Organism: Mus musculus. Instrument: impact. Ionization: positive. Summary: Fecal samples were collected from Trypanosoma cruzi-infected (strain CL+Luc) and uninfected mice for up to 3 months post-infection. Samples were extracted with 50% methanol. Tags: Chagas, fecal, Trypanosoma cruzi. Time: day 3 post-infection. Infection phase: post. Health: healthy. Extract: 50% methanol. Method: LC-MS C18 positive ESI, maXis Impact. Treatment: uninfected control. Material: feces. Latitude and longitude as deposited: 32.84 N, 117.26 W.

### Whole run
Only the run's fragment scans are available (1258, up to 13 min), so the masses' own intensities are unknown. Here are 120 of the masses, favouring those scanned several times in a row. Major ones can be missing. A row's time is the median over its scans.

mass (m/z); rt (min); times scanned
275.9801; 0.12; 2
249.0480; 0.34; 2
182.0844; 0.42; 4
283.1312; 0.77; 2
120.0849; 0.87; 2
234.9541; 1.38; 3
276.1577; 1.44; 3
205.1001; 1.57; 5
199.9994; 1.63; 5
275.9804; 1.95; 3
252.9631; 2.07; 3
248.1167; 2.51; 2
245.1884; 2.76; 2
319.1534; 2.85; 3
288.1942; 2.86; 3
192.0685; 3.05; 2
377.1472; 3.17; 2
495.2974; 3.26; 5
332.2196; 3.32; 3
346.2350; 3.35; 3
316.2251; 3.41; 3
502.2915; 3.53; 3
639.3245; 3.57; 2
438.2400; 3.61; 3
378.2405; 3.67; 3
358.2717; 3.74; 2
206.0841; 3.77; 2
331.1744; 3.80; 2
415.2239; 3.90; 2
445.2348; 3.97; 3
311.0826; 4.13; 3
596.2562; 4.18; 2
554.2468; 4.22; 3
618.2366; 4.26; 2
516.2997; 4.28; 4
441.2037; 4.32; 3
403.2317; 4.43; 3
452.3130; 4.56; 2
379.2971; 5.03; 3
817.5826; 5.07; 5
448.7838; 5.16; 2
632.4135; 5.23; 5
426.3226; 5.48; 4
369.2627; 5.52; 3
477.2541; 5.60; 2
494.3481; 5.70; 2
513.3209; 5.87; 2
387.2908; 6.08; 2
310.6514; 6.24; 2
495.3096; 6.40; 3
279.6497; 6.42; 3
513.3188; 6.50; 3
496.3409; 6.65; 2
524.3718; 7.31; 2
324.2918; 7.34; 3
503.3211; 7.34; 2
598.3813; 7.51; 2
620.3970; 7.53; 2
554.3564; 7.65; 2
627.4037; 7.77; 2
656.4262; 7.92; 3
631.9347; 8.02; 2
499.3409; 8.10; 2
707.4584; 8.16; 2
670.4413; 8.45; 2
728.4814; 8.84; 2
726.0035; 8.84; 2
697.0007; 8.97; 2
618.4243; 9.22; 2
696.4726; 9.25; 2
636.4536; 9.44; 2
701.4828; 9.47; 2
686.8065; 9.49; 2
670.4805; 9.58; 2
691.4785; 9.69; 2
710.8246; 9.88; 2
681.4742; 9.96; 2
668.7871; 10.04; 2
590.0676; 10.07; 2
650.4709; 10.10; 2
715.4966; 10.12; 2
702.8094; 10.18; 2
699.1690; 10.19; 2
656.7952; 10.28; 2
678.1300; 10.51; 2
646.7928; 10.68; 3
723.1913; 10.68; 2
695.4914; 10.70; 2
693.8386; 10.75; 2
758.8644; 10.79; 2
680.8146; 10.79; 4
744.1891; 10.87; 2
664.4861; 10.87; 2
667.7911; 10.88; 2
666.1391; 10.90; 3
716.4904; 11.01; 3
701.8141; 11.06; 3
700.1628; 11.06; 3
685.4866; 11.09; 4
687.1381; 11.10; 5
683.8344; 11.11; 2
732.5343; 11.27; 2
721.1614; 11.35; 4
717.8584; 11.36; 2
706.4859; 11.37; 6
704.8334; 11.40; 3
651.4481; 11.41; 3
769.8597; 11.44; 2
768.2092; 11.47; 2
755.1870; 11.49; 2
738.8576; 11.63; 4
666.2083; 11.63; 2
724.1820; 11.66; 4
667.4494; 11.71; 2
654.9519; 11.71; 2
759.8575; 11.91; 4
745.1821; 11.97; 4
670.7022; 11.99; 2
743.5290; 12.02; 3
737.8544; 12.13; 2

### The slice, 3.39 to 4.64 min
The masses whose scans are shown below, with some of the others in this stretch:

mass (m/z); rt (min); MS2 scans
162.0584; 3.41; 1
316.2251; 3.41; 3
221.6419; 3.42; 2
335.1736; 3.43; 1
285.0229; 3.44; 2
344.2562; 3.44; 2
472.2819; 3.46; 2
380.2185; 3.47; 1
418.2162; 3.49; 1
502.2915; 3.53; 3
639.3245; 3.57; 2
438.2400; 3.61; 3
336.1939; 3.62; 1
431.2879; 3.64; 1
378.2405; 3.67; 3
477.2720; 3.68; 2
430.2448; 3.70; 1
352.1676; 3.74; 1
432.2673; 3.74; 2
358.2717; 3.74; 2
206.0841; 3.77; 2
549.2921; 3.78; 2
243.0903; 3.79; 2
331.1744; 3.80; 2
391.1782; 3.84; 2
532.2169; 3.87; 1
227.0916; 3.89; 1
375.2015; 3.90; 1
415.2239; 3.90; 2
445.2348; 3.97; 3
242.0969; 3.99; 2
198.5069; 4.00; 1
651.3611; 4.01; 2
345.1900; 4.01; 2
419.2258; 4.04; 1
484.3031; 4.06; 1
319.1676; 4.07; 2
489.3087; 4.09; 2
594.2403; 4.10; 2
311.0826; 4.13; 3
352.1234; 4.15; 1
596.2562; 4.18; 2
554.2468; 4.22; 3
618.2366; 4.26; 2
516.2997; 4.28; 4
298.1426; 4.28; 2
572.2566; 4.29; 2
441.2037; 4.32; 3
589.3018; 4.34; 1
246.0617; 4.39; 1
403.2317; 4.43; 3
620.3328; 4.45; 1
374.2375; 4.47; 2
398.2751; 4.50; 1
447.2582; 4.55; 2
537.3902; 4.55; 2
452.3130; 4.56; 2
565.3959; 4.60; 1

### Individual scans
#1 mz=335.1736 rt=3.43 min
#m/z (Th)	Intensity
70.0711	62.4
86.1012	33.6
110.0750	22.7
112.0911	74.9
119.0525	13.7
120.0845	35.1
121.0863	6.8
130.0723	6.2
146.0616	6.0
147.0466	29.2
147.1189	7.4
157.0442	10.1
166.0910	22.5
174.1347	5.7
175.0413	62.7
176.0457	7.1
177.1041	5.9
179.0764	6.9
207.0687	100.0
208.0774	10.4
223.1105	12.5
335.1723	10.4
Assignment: Ion formula probably C16H23N4O4+. This scan alone may not settle the call. Some main peaks are unassigned, so the spectrum may be mixed.

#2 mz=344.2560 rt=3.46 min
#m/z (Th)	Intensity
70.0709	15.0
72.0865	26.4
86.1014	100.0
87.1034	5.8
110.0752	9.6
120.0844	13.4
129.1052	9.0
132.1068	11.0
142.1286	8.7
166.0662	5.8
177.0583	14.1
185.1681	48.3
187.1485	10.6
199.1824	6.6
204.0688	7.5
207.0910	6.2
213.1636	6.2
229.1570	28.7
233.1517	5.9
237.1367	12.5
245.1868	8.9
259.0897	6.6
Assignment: Ion formula probably C17H34N3O4+. This scan alone may not settle the call. Some main peaks are unassigned, so the spectrum may be mixed.

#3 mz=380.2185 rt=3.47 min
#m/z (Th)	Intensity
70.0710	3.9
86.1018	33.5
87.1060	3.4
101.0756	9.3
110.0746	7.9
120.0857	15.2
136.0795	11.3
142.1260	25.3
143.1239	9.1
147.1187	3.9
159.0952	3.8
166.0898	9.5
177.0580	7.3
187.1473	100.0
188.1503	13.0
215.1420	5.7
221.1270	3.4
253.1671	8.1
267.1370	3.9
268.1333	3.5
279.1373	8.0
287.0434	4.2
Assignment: [M+H]+ of C19H29N3O5; a weak lead is Thr-Ile-Phe, CCC(C)C(NC(=O)C(N)C(C)O)C(=O)NC(Cc1ccccc1)C(=O)O or something close to it. Class: Polypeptides. This scan alone may not settle the call.
Peaks:
- 187.1473: C9H19N2O2+
- 215.1420: C10H19N2O3+
- 279.1373: C14H19N2O4+
Candidates for C19H29N3O5 [M+H]+, with the chance of each:
- Thr-Ile-Phe, CCC(C)C(NC(=O)C(N)C(C)O)C(=O)NC(Cc1ccccc1)C(=O)O (0.07)
- Ile-Thr-Phe, CCC(C)C(N)C(=O)NC(C(=O)NC(Cc1ccccc1)C(=O)O)C(C)O (0.04)
- Leu-Thr-Phe, CC(C)CC(N)C(=O)NC(C(=O)NC(Cc1ccccc1)C(=O)O)C(C)O (0.04)
- Thr-Leu-Phe, CC(C)CC(NC(=O)C(N)C(C)O)C(=O)NC(Cc1ccccc1)C(=O)O (0.03)
- none of these (0.82)

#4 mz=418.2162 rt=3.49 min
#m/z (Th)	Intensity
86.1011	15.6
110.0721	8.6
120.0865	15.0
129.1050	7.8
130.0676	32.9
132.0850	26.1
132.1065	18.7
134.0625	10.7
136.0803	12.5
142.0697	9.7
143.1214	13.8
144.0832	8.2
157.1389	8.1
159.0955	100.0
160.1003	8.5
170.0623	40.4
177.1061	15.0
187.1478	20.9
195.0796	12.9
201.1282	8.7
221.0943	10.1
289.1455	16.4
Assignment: Not annotated.

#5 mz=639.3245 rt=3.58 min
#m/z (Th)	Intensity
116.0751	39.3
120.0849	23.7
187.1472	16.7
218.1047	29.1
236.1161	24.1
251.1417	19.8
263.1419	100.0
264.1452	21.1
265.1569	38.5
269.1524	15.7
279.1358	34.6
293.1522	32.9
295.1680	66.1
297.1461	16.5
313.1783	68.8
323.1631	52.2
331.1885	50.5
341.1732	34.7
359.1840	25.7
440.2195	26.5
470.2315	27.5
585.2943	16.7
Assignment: Ion formula probably C30H47N4O11+.
Peaks:
- 187.1472: C9H19N2O2+
- 218.1047: C9H16NO5+
- 236.1161: C9H18NO6+
- 251.1417: C13H19N2O3+
- 263.1419: C14H19N2O3+
- 265.1569: C14H21N2O3+
- 269.1524: C13H21N2O4+
- 279.1358: C14H19N2O4+
- 293.1522: C15H21N2O4+
- 295.1680: C15H23N2O4+
- 297.1461: C14H21N2O5+
- 313.1783: C15H25N2O5+
- 323.1631: C16H23N2O5+
- 331.1885: C15H27N2O6+
- 341.1732: C16H25N2O6+
- 359.1840: C16H27N2O7+
- 470.2315: C22H34N2O9+•
Candidates for C30H46N4O11 [M+H]+, with the chance of each:
- CC(C)CC(NC(=O)C(NCC(=O)C(O)C(O)C(O)CO)C(C)O)C(=O)NC(Cc1ccccc1)C(=O)N1CCCC1C(=O)O (in silico) (0.14)
- none of these (0.86)

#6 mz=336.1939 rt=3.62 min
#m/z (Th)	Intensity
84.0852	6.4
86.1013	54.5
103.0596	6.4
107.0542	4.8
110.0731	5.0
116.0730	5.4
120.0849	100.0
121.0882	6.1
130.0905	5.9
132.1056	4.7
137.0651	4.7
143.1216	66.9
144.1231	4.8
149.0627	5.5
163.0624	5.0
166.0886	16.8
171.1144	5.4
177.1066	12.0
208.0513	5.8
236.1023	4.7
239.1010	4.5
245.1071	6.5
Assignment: Composition C17H26N3O4+; not identified further. This scan alone may not settle the call. Some main peaks are unassigned, so the spectrum may be mixed.

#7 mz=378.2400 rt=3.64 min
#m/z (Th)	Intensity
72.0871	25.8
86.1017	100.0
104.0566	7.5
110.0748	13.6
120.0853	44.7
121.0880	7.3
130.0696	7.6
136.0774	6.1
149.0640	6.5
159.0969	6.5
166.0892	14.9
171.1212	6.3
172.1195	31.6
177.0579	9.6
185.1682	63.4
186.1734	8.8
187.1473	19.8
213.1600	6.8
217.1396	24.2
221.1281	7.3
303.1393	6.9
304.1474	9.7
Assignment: Ion formula probably C20H32N3O4+. Some main peaks are unassigned, so the spectrum may be mixed.

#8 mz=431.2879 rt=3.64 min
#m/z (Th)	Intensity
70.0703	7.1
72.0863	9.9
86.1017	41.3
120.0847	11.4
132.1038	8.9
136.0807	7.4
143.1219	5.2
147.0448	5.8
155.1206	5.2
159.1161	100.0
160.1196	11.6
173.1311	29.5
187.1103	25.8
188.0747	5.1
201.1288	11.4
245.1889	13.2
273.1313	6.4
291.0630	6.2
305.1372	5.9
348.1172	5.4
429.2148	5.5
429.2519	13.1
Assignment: Not annotated.

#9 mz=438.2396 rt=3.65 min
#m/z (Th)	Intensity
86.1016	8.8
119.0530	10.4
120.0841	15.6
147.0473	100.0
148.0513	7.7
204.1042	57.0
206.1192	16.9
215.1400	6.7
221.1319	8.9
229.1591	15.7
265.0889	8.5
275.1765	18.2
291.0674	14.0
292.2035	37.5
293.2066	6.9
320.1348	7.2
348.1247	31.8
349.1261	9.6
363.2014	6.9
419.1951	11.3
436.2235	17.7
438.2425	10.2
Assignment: Composition C25H32N3O4+; not identified further. This scan alone may not settle the call. Some main peaks are unassigned, so the spectrum may be mixed.

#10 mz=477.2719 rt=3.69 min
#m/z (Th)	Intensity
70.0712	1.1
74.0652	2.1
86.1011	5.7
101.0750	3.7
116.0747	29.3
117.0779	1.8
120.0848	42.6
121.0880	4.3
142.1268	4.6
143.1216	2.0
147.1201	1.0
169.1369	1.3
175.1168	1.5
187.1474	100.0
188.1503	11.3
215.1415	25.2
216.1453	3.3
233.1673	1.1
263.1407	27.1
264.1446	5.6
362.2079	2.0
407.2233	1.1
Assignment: Ion formula probably C24H37N4O6+. This scan alone may not settle the call.

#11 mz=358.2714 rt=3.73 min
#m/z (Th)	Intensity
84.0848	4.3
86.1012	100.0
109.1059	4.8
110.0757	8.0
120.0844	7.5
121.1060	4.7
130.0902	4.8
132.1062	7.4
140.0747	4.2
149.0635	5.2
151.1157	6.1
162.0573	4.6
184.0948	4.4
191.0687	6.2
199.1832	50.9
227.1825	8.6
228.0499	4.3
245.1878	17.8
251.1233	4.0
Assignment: Composition C18H36N3O4+; not identified further. This scan alone may not settle the call. Some main peaks are unassigned, so the spectrum may be mixed.

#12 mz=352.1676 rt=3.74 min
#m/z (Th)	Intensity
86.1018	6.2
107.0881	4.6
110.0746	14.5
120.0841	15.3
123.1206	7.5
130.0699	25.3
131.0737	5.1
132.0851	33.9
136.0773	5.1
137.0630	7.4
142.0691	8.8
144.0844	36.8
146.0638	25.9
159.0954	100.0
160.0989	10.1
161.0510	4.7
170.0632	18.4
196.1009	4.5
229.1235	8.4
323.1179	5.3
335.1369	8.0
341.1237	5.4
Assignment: Composition C20H22N3O3+; not identified further. This scan alone may not settle the call. Some main peaks are unassigned, so the spectrum may be mixed.

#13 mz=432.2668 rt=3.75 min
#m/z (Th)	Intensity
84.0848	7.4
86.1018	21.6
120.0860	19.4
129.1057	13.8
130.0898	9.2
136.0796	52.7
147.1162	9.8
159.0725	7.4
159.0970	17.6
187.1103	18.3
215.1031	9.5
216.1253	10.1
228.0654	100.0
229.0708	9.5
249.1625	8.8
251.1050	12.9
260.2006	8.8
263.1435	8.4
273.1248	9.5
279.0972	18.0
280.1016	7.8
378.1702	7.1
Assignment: Unassigned.

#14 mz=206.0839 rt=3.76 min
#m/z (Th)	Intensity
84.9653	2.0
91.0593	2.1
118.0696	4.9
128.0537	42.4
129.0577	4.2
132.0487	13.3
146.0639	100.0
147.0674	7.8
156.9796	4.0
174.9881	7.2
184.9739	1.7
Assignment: Ion formula probably C11H12NO3+. Some main peaks are unassigned, so the spectrum may be mixed.

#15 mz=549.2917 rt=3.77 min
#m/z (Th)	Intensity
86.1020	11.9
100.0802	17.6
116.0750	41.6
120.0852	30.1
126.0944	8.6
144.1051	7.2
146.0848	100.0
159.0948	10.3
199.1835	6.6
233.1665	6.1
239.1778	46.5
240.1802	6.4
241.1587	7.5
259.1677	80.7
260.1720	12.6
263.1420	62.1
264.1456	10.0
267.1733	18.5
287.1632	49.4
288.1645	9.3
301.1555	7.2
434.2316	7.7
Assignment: Ion formula probably C27H41N4O8+.
Peaks:
- 146.0848: C9H10N2+•
- 199.1835: C11H23N2O+
- 233.1665: C14H21N2O+
- 239.1778: C13H23N2O2+
- 241.1587: C12H21N2O3+
- 259.1677: C12H23N2O4+
- 263.1420: C14H19N2O3+
- 267.1733: C14H23N2O3+
- 287.1632: C13H23N2O5+
- 434.2316: C22H32N3O6+

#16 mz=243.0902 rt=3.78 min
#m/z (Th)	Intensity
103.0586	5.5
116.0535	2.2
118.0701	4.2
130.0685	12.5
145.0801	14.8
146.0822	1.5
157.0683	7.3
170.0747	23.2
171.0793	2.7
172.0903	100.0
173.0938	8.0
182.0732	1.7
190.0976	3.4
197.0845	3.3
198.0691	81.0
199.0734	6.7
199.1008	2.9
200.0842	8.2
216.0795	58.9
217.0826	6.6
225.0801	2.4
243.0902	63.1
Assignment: Likely lumichrome, Cc1cc2nc3[nH]c(=O)[nH]c(=O)c3nc2cc1C (C12H10N4O2, [M+H]+).

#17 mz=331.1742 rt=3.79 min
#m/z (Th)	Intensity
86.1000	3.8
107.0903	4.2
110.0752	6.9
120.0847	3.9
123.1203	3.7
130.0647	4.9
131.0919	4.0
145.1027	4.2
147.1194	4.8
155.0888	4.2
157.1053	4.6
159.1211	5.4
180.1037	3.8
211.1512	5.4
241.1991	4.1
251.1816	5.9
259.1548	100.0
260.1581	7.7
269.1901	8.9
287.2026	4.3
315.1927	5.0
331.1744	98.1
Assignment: Formula candidates: C20H27O2S+ 0.10.

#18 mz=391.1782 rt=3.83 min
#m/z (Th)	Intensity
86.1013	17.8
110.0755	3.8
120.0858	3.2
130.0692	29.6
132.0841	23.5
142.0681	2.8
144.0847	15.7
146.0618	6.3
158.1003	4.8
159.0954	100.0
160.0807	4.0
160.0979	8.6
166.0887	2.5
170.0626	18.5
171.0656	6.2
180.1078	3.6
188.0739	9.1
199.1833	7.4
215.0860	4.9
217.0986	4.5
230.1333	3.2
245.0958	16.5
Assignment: Composition C22H23N4O3+; not identified further. This scan alone may not settle the call. Some main peaks are unassigned, so the spectrum may be mixed.

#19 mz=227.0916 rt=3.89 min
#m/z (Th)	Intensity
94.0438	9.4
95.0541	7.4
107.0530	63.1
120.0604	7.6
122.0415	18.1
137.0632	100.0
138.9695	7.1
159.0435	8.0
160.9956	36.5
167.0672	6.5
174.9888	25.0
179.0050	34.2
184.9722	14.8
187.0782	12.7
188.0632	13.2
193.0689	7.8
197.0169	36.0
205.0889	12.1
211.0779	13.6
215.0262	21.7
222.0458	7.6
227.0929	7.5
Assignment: Ion formula probably C11H15O5+. This spectrum alone may not be enough to confirm it. Some main peaks are unassigned, so the spectrum may be mixed.

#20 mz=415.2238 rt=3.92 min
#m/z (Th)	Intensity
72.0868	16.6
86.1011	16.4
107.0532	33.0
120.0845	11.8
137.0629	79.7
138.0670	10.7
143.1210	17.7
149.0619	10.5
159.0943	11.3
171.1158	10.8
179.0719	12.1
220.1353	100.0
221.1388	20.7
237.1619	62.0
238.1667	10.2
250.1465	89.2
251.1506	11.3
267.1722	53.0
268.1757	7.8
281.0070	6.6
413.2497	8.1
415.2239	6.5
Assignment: Likely formula C23H30N2O5 ([M+H]+, ion C23H31N2O5+).
Peaks:
- 149.0619: C9H9O2+
- 159.0943: C10H11N2+
- 171.1158: C8H15N2O2+
- 179.0719: C10H11O3+
- 220.1353: C13H18NO2+
- 237.1619: C13H21N2O2+
- 250.1465: C14H20NO3+
- 267.1722: C14H23N2O3+
- 415.2239: precursor
Candidates for C23H30N2O5 [M+H]+, with the chance of each:
- COc1cc(CCC(=O)NCCCCNC(=O)CCc2ccc(O)cc2)ccc1O (in silico) (0.20)
- none of these (0.80)

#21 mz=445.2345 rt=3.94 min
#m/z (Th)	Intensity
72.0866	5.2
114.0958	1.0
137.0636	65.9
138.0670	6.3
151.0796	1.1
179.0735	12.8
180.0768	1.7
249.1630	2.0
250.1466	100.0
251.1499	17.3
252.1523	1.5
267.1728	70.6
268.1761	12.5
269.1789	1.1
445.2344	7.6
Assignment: Tentatively JBIR-94, COc1cc(CCC(=O)NCCCCNC(=O)CCc2ccc(O)c(OC)c2)ccc1O (C24H32N2O6, [M+H]+). Class: Phenols.
Peaks:
- 250.1466: C14H20NO3+
- 267.1728: C14H23N2O3+
- 445.2344: precursor
Candidates for C24H32N2O6 [M+H]+, with the chance of each:
- JBIR-94, COc1cc(CCC(=O)NCCCCNC(=O)CCc2ccc(O)c(OC)c2)ccc1O (0.67)
- none of these (0.33)

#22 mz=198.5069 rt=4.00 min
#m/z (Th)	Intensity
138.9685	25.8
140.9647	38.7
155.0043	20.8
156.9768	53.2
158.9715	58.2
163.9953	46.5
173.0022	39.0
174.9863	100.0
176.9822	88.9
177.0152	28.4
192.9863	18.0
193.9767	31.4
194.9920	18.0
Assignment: Likely inorganic or metal-containing ion. This scan alone may not settle the call.

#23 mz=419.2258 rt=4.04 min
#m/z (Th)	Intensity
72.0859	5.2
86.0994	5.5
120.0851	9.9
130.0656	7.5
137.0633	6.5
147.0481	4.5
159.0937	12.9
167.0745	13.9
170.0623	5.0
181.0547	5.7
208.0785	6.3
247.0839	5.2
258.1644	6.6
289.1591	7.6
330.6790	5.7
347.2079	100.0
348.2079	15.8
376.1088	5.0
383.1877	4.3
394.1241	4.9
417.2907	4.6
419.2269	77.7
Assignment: Likely formula C18H36O9 ([M+Na]+, ion C18H36NaO9+). This scan alone may not settle the call.
Candidates for C18H36O9 [M+Na]+, with the chance of each:
- CCCOCCOCCOCCOCCOCCOCCOCCC(=O)O (0.05)
- O=C(O)CCOCCCOCCCOCCCOCCCOCC(O)CO (in silico) (0.03)
- CC(C)OCCOCCOCCOCCOCCOCCOCCC(=O)O (0.03)
- none of these (0.89)

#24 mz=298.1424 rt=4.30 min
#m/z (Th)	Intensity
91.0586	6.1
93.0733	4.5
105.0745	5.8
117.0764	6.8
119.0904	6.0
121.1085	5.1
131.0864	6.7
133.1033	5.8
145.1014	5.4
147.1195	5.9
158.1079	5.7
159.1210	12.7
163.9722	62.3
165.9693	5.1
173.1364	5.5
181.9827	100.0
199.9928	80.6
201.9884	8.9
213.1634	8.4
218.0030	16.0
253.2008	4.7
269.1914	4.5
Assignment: Unknown.

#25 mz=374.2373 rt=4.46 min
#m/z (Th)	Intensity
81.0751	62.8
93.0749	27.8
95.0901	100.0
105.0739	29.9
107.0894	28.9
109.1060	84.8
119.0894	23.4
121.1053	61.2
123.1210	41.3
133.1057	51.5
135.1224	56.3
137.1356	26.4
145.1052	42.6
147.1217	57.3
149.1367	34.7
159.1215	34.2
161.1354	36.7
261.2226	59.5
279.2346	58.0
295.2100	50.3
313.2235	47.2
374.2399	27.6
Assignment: Not annotated.

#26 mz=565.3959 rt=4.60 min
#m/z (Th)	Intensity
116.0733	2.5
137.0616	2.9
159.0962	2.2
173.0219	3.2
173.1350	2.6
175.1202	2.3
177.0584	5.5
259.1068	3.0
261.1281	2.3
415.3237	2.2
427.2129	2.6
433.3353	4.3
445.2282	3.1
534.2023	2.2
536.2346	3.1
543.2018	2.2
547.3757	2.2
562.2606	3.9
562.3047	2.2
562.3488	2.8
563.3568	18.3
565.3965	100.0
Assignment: No confident match or formula.

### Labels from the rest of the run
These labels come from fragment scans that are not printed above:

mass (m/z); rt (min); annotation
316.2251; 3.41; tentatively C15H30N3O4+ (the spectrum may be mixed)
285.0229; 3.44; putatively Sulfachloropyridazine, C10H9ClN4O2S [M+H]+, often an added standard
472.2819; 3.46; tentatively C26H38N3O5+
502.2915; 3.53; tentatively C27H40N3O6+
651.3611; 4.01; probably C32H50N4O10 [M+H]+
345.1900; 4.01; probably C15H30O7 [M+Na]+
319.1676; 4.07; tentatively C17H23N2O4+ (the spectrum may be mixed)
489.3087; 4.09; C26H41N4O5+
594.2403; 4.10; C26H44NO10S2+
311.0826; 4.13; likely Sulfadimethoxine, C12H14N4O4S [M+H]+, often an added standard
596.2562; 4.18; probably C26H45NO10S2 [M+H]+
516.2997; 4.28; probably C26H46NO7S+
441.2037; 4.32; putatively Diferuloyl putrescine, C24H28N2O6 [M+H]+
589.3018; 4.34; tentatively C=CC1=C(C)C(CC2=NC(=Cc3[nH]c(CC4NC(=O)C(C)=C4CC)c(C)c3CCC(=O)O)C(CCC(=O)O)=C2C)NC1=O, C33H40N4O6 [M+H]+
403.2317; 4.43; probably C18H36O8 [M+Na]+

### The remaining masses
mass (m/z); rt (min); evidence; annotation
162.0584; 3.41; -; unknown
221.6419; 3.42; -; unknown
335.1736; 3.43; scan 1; tentatively C16H23N4O4+ (the spectrum may be mixed)
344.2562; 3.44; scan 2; tentatively C17H34N3O4+ (the spectrum may be mixed)
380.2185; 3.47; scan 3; tentatively Thr-Ile-Phe or an isomer, C19H29N3O5 [M+H]+
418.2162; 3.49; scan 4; unknown
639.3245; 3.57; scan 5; tentatively C30H47N4O11+
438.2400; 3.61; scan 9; probably C25H32N3O4+ (the spectrum may be mixed)
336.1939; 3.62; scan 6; probably C17H26N3O4+ (the spectrum may be mixed)
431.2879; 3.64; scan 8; unknown
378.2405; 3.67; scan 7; tentatively C20H32N3O4+ (the spectrum may be mixed)
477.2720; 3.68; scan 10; tentatively C24H37N4O6+
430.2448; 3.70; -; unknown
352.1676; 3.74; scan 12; probably C20H22N3O3+ (the spectrum may be mixed)
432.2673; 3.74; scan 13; unknown
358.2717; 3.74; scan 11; probably C18H36N3O4+ (the spectrum may be mixed)
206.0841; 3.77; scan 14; tentatively C11H12NO3+ (the spectrum may be mixed)
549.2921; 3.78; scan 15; tentatively C27H41N4O8+
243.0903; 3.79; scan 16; likely lumichrome, C12H10N4O2 [M+H]+
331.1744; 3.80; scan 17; unknown
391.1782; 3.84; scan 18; probably C22H23N4O3+ (the spectrum may be mixed)
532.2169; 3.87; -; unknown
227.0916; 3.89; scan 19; tentatively C11H15O5+ (the spectrum may be mixed)
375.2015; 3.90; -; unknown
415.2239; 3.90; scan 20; probably C23H30N2O5 [M+H]+
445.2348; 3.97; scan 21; tentatively JBIR-94, C24H32N2O6 [M+H]+
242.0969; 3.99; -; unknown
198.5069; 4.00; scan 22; probably an inorganic or metal-containing ion
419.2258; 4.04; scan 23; probably C18H36O9 [M+Na]+
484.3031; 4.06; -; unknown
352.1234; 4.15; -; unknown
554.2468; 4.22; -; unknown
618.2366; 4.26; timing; probably [M+Na]+ of the molecule that gives 596.2562 (C26H45NO10S2)
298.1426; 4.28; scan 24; unknown
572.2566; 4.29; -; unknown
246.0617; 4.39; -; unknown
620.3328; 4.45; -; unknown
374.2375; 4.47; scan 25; unknown
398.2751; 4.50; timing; probably [M+NH4]+ of the molecule that gives 403.2317 (C18H36O8)
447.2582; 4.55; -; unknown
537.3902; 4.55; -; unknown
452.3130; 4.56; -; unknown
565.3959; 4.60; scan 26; unknown

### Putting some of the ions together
- At 4.18 min, 2 masses probably come from one molecule, C26H45NO10S2: 596.2562 [M+H]+ and 618.2366 [M+Na]+.
- At 4.43 min, 2 masses probably come from one molecule, C18H36O8: 403.2317 [M+Na]+ and 398.2751 [M+NH4]+.